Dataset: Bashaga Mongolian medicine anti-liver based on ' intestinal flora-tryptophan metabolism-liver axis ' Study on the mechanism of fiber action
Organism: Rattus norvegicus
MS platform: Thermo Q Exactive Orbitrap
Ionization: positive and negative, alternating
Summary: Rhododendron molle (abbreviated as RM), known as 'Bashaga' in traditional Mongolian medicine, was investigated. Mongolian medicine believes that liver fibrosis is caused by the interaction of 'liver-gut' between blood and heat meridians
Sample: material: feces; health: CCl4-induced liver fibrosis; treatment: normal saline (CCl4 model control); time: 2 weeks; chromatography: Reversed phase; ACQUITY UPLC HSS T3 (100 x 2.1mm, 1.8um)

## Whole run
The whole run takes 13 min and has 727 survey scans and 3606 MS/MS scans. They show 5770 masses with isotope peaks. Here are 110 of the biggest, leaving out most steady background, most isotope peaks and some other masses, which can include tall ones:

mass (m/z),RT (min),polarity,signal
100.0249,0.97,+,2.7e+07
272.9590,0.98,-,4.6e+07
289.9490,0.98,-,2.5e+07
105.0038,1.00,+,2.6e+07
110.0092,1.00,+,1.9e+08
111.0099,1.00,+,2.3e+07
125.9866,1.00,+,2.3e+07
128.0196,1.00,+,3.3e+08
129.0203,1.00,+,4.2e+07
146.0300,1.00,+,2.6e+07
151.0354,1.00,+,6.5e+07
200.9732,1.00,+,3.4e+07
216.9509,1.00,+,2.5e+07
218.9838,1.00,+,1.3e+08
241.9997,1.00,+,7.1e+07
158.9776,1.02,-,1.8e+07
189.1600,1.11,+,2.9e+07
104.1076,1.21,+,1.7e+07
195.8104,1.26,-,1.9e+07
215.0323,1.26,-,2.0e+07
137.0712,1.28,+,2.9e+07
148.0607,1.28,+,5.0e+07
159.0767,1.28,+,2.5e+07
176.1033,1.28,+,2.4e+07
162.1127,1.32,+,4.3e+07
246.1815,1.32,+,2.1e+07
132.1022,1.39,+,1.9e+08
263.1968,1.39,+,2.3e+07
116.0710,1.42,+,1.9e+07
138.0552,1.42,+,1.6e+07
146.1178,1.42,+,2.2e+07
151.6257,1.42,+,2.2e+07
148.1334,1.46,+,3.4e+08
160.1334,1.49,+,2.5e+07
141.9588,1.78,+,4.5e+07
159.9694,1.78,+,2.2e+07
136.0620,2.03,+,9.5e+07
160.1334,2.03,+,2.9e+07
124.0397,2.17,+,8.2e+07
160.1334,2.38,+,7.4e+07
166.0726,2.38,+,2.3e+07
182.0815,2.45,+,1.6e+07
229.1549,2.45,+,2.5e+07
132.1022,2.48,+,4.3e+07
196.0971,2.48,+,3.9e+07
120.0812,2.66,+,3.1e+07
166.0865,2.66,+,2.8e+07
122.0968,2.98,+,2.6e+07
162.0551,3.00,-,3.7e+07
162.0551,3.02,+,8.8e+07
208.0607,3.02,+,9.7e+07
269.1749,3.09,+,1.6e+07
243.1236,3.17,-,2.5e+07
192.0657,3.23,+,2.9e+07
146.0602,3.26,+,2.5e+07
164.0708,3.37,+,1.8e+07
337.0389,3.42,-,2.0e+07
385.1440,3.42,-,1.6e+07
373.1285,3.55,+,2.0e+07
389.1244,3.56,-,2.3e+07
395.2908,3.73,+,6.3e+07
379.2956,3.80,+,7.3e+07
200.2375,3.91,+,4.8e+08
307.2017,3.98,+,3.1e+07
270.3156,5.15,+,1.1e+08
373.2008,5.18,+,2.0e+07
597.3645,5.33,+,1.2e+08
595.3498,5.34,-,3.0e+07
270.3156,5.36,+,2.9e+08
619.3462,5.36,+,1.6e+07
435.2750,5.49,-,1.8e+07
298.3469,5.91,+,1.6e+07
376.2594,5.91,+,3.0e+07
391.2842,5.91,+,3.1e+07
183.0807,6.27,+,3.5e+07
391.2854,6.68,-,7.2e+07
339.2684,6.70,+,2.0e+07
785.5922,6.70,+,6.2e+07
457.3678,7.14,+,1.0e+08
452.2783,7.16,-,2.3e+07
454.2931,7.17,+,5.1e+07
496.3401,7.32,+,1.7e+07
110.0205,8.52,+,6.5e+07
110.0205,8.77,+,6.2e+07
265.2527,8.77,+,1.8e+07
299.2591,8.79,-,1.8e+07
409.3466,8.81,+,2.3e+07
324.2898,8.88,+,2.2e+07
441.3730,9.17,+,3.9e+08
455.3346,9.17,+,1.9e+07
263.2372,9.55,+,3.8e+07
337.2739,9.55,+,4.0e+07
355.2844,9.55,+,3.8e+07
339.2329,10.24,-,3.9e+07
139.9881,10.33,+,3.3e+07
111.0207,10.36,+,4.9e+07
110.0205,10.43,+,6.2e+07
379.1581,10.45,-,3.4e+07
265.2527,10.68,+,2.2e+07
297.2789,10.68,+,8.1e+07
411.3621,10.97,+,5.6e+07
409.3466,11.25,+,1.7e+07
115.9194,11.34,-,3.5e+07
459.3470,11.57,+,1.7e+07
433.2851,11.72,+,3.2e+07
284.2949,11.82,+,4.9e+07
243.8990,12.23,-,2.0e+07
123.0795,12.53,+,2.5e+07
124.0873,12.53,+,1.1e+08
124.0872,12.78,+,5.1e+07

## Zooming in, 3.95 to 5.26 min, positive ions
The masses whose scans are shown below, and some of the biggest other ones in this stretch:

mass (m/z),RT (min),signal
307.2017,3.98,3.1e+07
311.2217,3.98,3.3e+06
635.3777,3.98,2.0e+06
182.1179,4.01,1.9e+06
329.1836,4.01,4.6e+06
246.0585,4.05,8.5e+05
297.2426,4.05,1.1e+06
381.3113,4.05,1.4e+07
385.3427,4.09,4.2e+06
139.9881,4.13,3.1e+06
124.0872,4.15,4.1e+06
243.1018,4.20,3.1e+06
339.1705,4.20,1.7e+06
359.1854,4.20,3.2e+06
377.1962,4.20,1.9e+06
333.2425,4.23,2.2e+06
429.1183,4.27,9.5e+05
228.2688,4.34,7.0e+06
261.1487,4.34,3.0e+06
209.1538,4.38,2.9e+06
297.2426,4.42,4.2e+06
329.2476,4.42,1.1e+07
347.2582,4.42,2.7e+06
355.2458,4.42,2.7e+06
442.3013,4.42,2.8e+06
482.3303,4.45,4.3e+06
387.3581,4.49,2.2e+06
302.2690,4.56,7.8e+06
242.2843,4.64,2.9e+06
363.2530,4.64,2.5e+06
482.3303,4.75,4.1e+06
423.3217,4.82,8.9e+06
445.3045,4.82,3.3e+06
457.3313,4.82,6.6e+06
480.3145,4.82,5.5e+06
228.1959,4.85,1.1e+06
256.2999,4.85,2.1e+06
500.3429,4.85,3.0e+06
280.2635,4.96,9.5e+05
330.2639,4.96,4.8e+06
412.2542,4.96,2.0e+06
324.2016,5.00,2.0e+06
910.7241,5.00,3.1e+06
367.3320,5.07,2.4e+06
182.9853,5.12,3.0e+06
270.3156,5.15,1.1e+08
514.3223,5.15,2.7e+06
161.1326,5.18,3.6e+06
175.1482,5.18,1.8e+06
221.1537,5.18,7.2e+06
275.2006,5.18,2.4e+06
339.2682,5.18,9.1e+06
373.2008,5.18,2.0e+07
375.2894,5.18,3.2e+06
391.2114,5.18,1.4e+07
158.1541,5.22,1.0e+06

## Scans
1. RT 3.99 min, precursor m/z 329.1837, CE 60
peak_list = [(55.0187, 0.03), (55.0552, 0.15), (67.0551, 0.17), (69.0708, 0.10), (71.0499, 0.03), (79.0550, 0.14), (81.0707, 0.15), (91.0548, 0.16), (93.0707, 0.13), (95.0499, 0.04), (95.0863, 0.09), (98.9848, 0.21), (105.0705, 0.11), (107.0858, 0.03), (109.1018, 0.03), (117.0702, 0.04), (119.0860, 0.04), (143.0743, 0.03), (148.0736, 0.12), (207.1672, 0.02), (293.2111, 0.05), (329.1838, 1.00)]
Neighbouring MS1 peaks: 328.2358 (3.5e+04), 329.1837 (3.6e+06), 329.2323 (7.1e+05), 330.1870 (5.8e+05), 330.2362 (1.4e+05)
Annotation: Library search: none. No formula scored well. By mass alone: 119.0860 C9H11+, 117.0702 C9H9+, 109.1018 C8H13+, 107.0858 C8H11+, 105.0705 C8H9+, 95.0863 C7H11+, 95.0499 C6H7O+, 93.0707 C7H9+, 91.0548 C7H7+, 81.0707 C6H9+, 79.0550 C6H7+, 71.0499 C4H7O+, 69.0708 C5H9+. Possible markers: 91.0548 (benzyl or tropylium).

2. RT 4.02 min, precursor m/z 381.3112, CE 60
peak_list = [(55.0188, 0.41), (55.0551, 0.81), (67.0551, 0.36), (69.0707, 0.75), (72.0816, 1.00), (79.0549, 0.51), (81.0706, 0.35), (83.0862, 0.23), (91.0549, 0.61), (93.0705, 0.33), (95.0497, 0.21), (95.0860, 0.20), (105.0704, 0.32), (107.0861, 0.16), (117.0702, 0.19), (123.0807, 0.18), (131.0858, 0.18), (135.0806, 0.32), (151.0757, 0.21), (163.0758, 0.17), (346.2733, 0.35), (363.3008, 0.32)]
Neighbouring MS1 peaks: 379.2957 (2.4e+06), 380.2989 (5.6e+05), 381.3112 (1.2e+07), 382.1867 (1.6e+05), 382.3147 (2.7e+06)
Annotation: Tentative composition C22H41N2O3+. Estimated probability 0.88.
Annotated peaks:
- 55.0188 C3H3O+
- 55.0551 C4H7+
- 67.0551 C5H7+
- 69.0707 C5H9+
- 72.0816 C4H10N+
- 79.0549 C6H7+
- 81.0706 C6H9+
- 83.0862 C6H11+
- 91.0549 C7H7+
- 93.0705 C7H9+
- 95.0497 C6H7O+
- 95.0860 C7H11+
- 105.0704 C8H9+
- 107.0861 C8H11+
- 117.0702 C9H9+
- 123.0807 C8H11O+
- 131.0858 C10H11+
- 135.0806 C9H11O+
- 151.0757 C9H11O2+
- 163.0758 C10H11O2+

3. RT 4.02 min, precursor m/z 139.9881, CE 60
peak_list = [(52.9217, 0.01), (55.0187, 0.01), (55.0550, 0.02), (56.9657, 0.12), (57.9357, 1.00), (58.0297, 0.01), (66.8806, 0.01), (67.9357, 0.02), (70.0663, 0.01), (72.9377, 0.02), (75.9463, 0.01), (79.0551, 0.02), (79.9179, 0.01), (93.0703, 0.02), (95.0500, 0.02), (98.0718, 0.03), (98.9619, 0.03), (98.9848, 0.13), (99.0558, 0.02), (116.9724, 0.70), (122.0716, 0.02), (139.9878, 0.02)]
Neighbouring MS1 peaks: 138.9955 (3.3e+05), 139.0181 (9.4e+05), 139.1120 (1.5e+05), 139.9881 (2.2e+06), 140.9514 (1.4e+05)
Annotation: Likely inorganic or metal-containing ion. Estimated probability 0.80.

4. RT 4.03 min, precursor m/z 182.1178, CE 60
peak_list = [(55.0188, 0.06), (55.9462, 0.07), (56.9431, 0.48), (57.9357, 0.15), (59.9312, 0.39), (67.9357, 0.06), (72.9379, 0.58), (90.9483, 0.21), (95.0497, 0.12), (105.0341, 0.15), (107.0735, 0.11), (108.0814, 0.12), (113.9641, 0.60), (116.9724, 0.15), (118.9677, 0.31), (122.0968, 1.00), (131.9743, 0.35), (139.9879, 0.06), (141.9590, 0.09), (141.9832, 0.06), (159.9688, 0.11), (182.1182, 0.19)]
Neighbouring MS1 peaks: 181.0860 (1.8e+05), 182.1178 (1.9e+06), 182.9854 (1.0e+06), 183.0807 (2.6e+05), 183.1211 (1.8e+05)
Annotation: Tentative composition C10H16NO2+. Some main peaks are unassigned, so the spectrum may be mixed.

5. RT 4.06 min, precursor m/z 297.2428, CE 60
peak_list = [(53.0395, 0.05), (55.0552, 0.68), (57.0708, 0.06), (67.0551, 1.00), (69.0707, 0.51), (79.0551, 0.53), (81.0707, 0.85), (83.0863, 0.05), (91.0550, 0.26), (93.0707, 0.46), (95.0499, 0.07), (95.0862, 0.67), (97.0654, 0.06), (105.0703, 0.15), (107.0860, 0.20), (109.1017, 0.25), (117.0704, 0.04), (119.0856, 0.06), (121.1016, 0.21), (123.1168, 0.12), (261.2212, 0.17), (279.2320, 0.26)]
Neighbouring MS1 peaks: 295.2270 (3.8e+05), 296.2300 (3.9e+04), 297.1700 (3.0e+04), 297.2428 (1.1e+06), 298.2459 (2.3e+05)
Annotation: A weak lead: FA 18:1;O2, C18H34O4, [M+H-H2O]+. Estimated probability 0.54.
Annotated peaks:
- 53.0395 C4H5+
- 55.0552 C4H7+
- 57.0708 C4H9+
- 67.0551 C5H7+
- 69.0707 C5H9+
- 79.0551 C6H7+
- 81.0707 C6H9+
- 83.0863 C6H11+
- 91.0550 C7H7+
- 93.0707 C7H9+
- 95.0499 C6H7O+
- 95.0862 C7H11+
- 97.0654 C6H9O+
- 105.0703 C8H9+
- 107.0860 C8H11+
- 109.1017 C8H13+
- 117.0704 C9H9+
- 119.0856 C9H11+
- 121.1016 C9H13+
- 123.1168 C9H15+

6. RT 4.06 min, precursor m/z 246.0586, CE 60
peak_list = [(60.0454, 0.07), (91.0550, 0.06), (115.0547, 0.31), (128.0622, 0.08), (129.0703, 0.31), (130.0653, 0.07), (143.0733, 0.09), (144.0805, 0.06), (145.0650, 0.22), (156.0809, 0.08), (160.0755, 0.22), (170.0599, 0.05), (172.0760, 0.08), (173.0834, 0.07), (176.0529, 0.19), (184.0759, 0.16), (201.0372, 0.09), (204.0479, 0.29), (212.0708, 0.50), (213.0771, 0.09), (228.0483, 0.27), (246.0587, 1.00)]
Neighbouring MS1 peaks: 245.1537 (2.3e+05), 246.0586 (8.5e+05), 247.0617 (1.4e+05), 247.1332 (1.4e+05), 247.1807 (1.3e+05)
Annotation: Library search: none. No formula scored well. Losses from the precursor: H2O to 228.0483, H2S to 212.0708, C2H2O to 204.0479, CH3NO to 201.0372. By mass alone: 173.0834 C9H9N4+, 145.0650 C10H9O+, 130.0653 C9H8N+, 129.0703 C10H9+, 115.0547 C9H7+, 91.0550 C7H7+.

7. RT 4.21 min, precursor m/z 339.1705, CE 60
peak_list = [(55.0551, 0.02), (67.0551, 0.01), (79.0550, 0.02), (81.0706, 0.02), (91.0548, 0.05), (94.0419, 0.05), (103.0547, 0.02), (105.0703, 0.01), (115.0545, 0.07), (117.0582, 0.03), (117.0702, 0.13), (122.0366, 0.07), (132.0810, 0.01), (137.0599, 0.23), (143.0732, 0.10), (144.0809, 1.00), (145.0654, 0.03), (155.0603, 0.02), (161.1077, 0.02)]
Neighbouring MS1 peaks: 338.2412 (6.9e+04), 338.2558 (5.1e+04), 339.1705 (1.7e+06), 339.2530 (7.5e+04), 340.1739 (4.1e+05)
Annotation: C20H23N2O3+; most likely C20H22N2O3 as [M+H]+. No structure assigned. Estimated probability 0.89.
Annotated peaks:
- 91.0548 C7H7+
- 115.0545 C9H7+
- 117.0702 C9H9+
- 137.0599 C8H9O2+
- 143.0732 C10H9N+•
- 144.0809 C10H10N+
Candidates for C20H22N2O3 [M+H]+, with the chance of each:
- 0.18 COc1cc(CCC(=O)NCCc2c[nH]c3ccccc23)ccc1O (in silico)
- 0.82 not listed

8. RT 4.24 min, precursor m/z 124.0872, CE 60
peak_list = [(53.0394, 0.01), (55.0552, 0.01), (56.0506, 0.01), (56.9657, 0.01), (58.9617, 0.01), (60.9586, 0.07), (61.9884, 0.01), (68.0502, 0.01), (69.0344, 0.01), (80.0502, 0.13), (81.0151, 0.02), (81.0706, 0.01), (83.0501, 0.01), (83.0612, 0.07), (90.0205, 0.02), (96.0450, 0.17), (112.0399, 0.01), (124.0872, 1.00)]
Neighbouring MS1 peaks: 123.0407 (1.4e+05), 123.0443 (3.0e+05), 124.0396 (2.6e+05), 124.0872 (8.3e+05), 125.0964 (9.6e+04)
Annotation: Composition C6H10N3+; not identified further. This scan alone may not settle the call.

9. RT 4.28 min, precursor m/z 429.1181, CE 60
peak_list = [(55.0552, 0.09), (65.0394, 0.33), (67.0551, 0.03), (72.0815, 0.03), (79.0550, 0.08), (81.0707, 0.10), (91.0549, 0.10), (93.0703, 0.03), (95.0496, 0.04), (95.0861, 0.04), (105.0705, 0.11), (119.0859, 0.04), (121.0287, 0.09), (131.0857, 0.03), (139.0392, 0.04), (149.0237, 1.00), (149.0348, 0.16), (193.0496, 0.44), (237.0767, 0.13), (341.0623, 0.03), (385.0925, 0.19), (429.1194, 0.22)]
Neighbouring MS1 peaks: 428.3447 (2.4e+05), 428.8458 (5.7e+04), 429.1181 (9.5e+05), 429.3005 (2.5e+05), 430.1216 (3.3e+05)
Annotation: C22H21O9+; most likely C22H20O9 as [M+H]+. No structure assigned. Estimated probability 0.72.
Annotated peaks:
- 55.0552 C4H7+
- 65.0394 C5H5+
- 79.0550 C6H7+
- 81.0707 C6H9+
- 91.0549 C7H7+
- 105.0705 C8H9+
- 119.0859 C9H11+
- 121.0287 C7H5O2+
- 139.0392 C7H7O3+
- 149.0237 C8H5O3+
- 193.0496 C10H9O4+
- 237.0767 C12H13O5+
- 385.0925 C20H17O8+
- 429.1194 C22H21O9+ (precursor)
Candidates for C22H20O9 [M+H]+, with the chance of each:
- 0.14 O=C1OCCOCCOC(=O)c2ccc(cc2)C(=O)OCCOC(=O)c2ccc1cc2
- 0.13 O=C1OCCOCCOC(=O)c2ccccc2C(=O)OCCOC(=O)c2ccccc21
- 0.12 O=C1OCCOCCOC(=O)c2cccc(c2)C(=O)OCCOC(=O)c2cccc1c2
- 0.61 not listed

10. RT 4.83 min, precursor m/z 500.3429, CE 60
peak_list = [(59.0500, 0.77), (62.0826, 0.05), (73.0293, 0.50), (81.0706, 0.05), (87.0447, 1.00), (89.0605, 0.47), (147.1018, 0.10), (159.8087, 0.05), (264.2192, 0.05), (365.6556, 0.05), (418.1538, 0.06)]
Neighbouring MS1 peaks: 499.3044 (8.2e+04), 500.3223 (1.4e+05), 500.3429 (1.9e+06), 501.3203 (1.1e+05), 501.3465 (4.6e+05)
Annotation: Tentative composition C23H50NO10+. This spectrum alone may not be enough to confirm it. Estimated probability 0.59.
Annotated peaks:
- 59.0500 C3H7O+
- 73.0293 C3H5O2+
- 81.0706 C6H9+
- 87.0447 C4H7O2+
- 89.0605 C4H9O2+
- 147.1018 C7H15O3+
- 264.2192 C13H30NO4+
Candidates for C23H46O10 [M+NH4]+, with the chance of each:
- 0.23 CCCCCCC(=O)OCCOCCOCCOCCOCCOCCOCCOCCO
- 0.77 not listed

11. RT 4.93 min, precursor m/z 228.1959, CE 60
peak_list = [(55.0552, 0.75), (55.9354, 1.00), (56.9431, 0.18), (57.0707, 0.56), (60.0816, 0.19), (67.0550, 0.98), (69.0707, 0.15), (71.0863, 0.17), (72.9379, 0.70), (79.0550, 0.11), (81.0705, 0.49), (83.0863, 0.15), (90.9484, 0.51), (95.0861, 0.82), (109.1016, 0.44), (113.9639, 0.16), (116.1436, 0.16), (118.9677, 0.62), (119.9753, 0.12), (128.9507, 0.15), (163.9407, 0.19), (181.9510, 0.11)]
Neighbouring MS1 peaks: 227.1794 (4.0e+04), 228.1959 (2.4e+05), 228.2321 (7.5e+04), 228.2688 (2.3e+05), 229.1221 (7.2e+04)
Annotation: Tentative composition C13H26NO2+. Estimated probability 0.70. The spectrum may be mixed.
Annotated peaks:
- 55.0552 C4H7+
- 57.0707 C4H9+
- 67.0550 C5H7+
- 69.0707 C5H9+
- 71.0863 C5H11+
- 79.0550 C6H7+
- 81.0705 C6H9+
- 83.0863 C6H11+
- 95.0861 C7H11+
- 109.1016 C8H13+

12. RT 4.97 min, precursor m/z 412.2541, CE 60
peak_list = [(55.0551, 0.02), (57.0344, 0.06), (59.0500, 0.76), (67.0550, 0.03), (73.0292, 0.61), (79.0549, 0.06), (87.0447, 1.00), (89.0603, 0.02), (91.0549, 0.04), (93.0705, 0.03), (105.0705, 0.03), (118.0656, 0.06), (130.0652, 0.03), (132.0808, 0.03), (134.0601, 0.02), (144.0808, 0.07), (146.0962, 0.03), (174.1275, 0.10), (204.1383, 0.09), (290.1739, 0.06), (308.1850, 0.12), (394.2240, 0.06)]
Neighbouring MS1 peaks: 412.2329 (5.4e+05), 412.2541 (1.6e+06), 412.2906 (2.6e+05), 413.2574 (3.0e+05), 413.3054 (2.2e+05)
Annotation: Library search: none. No formula scored well. By mass alone: 118.0656 C8H8N+, 87.0447 C4H7O2+, 79.0549 C6H7+, 73.0292 C3H5O2+.

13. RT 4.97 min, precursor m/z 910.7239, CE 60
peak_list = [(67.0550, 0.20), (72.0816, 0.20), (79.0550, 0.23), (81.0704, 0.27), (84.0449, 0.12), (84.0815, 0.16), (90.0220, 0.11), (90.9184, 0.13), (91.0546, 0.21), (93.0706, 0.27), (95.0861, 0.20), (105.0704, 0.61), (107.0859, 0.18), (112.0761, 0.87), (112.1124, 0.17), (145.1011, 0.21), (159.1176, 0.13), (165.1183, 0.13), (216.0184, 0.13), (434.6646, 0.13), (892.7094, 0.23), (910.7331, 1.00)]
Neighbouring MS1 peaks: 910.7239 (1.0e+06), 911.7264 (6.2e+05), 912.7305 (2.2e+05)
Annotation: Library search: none. No formula scored well. By mass alone: 159.1176 C12H15+, 112.1124 C7H14N+, 112.0761 C6H10NO+, 107.0859 C8H11+, 105.0704 C8H9+, 95.0861 C7H11+, 93.0706 C7H9+, 91.0546 C7H7+, 84.0815 C5H10N+, 84.0449 C4H6NO+, 81.0704 C6H9+, 79.0550 C6H7+, 72.0816 C4H10N+, 67.0550 C5H7+. Possible markers: 91.0546 (benzyl or tropylium), 84.0815 (lysine or pipecolate immonium).

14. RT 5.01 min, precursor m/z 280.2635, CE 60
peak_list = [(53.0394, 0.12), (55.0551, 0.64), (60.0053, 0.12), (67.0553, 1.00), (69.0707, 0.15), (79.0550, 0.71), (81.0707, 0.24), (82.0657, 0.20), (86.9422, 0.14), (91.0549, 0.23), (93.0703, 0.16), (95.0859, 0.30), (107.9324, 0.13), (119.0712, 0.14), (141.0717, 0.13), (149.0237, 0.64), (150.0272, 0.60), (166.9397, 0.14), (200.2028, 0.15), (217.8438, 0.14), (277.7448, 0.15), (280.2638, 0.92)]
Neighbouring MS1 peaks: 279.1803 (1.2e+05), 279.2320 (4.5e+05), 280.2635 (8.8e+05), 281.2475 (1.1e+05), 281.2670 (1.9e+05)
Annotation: A weak lead: SPB 18:2;O2, C18H35NO2, [M+H-H2O]+. Estimated probability 0.62.
Annotated peaks:
- 53.0394 C4H5+
- 55.0551 C4H7+
- 67.0553 C5H7+
- 69.0707 C5H9+
- 79.0550 C6H7+
- 81.0707 C6H9+
- 82.0657 C5H8N+
- 91.0549 C7H7+
- 93.0703 C7H9+
- 95.0859 C7H11+
- 200.2028 C12H26NO+
- 280.2638 C18H34NO+ (precursor)

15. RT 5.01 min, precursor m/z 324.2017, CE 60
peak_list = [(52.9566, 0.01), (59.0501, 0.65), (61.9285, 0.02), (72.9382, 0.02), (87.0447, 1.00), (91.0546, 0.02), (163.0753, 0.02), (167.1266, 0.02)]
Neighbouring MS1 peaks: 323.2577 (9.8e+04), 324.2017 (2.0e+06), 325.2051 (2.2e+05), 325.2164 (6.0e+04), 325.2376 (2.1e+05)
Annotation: C14H30NO7+; most likely C14H26O7 as [M+NH4]+. No structure assigned. Estimated probability 0.80.
Annotated peaks:
- 59.0501 C3H7O+
- 87.0447 C4H7O2+

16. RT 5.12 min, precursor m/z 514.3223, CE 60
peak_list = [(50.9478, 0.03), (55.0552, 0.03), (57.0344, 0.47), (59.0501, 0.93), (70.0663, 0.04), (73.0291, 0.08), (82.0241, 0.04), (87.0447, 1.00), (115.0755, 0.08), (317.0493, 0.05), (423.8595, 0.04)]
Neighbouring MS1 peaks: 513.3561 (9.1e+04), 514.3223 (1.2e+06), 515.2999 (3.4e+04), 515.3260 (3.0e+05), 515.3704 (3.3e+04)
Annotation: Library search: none. No formula scored well. By mass alone: 115.0755 C6H11O2+, 87.0447 C4H7O2+, 73.0291 C3H5O2+.

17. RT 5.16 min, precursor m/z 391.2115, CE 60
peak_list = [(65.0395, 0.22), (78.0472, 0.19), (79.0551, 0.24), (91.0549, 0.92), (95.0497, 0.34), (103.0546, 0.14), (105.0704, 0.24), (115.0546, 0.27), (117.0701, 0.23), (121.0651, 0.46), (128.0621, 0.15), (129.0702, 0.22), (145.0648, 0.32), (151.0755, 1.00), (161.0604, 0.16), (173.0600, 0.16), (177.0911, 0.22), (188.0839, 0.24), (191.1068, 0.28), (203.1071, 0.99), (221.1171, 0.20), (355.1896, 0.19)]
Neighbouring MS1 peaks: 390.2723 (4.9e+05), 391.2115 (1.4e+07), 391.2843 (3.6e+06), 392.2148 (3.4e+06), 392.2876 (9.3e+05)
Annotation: C22H31O6+; most likely C22H30O6 as [M+H]+. No structure assigned. Estimated probability 0.81.
Annotated peaks:
- 65.0395 C5H5+
- 78.0472 C6H6+•
- 79.0551 C6H7+
- 91.0549 C7H7+
- 95.0497 C6H7O+
- 103.0546 C8H7+
- 105.0704 C8H9+
- 115.0546 C9H7+
- 117.0701 C9H9+
- 121.0651 C8H9O+
- 128.0621 C10H8+•
- 129.0702 C10H9+
- 145.0648 C10H9O+
- 151.0755 C9H11O2+
- 161.0604 C10H9O2+
- 173.0600 C11H9O2+
- 177.0911 C11H13O2+
- 188.0839 C12H12O2+•
- 191.1068 C12H15O2+
- 203.1071 C13H15O2+
Candidates for C22H30O6 [M+H]+, with the chance of each:
- 0.15 COc1cc(CC(CO)C(CO)Cc2cc(OC)cc(OC)c2)cc(OC)c1 (in silico)
- 0.05 1,6-bis(3,4-dimethoxyphenyl)hexane-1,6-diol, COc1ccc(C(O)CCCCC(O)c2ccc(OC)c(OC)c2)cc1OC
- 0.80 not listed

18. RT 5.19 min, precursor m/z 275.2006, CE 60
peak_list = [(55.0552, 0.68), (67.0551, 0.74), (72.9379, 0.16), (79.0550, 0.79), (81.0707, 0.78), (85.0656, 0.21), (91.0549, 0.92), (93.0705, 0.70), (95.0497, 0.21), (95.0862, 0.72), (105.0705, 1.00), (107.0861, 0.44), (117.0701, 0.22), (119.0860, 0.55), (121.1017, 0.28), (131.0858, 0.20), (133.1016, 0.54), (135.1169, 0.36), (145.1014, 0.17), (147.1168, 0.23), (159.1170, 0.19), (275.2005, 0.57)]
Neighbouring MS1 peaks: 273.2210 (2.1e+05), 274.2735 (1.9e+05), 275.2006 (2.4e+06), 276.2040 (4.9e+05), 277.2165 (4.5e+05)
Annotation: Composition C18H27O2+; not identified further. Estimated probability 1.00. Likely class: Fatty Acyls.
Annotated peaks:
- 55.0552 C4H7+
- 67.0551 C5H7+
- 79.0550 C6H7+
- 81.0707 C6H9+
- 85.0656 C5H9O+
- 91.0549 C7H7+
- 93.0705 C7H9+
- 95.0497 C6H7O+
- 95.0862 C7H11+
- 105.0705 C8H9+
- 107.0861 C8H11+
- 117.0701 C9H9+
- 119.0860 C9H11+
- 121.1017 C9H13+
- 131.0858 C10H11+
- 133.1016 C10H13+
- 135.1169 C10H15+
- 145.1014 C11H13+
- 147.1168 C11H15+
- 159.1170 C12H15+
- 275.2005 C18H27O2+ (precursor)

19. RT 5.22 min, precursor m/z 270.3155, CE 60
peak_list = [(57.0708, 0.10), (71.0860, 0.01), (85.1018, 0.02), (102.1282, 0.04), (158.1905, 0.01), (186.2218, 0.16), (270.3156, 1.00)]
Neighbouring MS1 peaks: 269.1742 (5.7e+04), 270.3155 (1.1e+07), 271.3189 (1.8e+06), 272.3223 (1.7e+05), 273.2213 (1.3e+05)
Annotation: Composition C18H40N+; not identified further. Estimated probability 1.00.
Annotated peaks:
- 57.0708 C4H9+
- 71.0860 C5H11+
- 85.1018 C6H13+
- 102.1282 C6H16N+
- 158.1905 C10H24N+
- 186.2218 C12H28N+
- 270.3156 C18H40N+ (precursor)

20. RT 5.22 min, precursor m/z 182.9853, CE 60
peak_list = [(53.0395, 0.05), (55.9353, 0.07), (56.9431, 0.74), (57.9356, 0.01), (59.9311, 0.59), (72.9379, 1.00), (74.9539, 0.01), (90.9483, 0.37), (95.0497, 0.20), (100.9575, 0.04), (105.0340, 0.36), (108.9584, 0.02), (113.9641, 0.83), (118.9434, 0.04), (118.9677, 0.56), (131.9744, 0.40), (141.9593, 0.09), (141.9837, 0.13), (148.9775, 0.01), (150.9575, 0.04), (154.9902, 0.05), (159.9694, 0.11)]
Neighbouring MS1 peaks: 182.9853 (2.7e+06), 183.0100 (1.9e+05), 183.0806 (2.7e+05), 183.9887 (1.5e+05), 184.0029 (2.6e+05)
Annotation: Likely inorganic or metal-containing ion. Estimated probability 0.80.

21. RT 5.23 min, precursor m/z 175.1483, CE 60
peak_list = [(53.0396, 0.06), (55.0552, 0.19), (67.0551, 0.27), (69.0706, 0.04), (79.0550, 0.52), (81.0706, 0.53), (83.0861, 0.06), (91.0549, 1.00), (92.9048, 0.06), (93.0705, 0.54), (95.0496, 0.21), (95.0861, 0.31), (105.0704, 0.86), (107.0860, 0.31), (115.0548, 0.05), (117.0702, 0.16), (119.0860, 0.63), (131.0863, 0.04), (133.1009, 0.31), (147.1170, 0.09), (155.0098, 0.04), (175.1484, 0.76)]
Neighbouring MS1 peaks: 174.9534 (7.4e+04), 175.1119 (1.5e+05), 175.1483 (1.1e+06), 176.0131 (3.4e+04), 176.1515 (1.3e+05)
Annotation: Composition C13H19+; not identified further. Estimated probability 1.00.
Annotated peaks:
- 53.0396 C4H5+
- 55.0552 C4H7+
- 67.0551 C5H7+
- 79.0550 C6H7+
- 81.0706 C6H9+
- 83.0861 C6H11+
- 91.0549 C7H7+
- 93.0705 C7H9+
- 95.0861 C7H11+
- 105.0704 C8H9+
- 107.0860 C8H11+
- 117.0702 C9H9+
- 119.0860 C9H11+
- 133.1009 C10H13+
- 147.1170 C11H15+
- 175.1484 C13H19+ (precursor)

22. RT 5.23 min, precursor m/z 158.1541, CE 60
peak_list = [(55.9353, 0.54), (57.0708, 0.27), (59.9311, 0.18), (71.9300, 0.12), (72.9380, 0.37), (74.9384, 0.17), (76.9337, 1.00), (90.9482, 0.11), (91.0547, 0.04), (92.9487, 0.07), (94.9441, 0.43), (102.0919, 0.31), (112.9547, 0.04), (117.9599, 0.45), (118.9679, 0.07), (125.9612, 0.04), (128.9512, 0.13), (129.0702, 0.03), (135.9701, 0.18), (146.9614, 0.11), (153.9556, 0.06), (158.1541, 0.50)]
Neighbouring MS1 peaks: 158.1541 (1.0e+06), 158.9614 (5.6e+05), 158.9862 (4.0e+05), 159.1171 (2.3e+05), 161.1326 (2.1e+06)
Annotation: Likely inorganic or metal-containing ion. Estimated probability 0.80.

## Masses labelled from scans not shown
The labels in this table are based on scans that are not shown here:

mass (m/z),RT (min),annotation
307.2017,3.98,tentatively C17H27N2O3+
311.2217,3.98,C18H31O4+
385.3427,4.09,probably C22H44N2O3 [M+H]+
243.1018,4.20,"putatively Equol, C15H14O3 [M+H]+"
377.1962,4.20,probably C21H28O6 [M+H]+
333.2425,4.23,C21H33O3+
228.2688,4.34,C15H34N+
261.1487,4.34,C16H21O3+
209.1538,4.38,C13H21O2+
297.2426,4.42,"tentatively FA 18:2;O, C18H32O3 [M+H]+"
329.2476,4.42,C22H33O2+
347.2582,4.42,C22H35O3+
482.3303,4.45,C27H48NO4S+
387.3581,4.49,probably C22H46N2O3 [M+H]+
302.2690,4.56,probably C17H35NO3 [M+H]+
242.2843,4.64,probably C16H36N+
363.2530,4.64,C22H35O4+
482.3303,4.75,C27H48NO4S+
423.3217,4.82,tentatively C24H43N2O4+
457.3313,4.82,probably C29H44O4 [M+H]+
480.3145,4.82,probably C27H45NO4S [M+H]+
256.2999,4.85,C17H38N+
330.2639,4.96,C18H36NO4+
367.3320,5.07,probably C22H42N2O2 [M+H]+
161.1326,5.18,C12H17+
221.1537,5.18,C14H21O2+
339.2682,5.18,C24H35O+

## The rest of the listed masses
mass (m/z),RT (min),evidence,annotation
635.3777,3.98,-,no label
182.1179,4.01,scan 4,tentatively C10H16NO2+ (the spectrum may be mixed)
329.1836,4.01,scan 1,no label
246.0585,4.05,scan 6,no label
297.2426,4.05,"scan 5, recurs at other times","tentatively FA 18:1;O2, C18H34O4 [M+H-H2O]+ (perhaps background, or a peak's tail)"
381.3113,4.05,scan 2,tentatively C22H41N2O3+
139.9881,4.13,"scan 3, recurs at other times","probably an inorganic or metal-containing ion (perhaps background, or a peak's tail)"
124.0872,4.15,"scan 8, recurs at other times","probably C6H10N3+ (perhaps background, or a peak's tail)"
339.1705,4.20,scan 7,probably C20H22N2O3 [M+H]+
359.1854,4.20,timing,probably [M+H-H2O]+ of the molecule that gives 377.1962 (C21H28O6)
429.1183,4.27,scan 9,probably C22H20O9 [M+H]+
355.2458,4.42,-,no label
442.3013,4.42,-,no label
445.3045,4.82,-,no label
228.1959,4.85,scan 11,tentatively C13H26NO2+ (the spectrum may be mixed)
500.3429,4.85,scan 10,tentatively C23H50NO10+
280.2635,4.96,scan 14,"tentatively SPB 18:2;O2, C18H35NO2 [M+H-H2O]+"
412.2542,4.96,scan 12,no label
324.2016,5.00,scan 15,probably C14H26O7 [M+NH4]+
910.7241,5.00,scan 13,no label
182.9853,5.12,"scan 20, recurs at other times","probably an inorganic or metal-containing ion (perhaps background, or a peak's tail)"
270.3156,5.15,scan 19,C18H40N+
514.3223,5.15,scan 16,no label
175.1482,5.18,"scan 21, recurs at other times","C13H19+ (perhaps background, or a peak's tail)"
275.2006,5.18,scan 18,C18H27O2+
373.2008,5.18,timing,probably [M+H-H2O]+ of the molecule that gives 391.2114 (C22H30O6)
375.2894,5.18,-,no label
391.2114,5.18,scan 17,probably C22H30O6 [M+H]+
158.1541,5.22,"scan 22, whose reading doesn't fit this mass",no label

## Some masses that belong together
- At 4.20 min, 2 masses probably come from one molecule, C21H28O6: 377.1962 [M+H]+ and 359.1854 [M+H-H2O]+.
- At 5.18 min, 2 masses probably come from one molecule, C22H30O6: 391.2114 [M+H]+ and 373.2008 [M+H-H2O]+.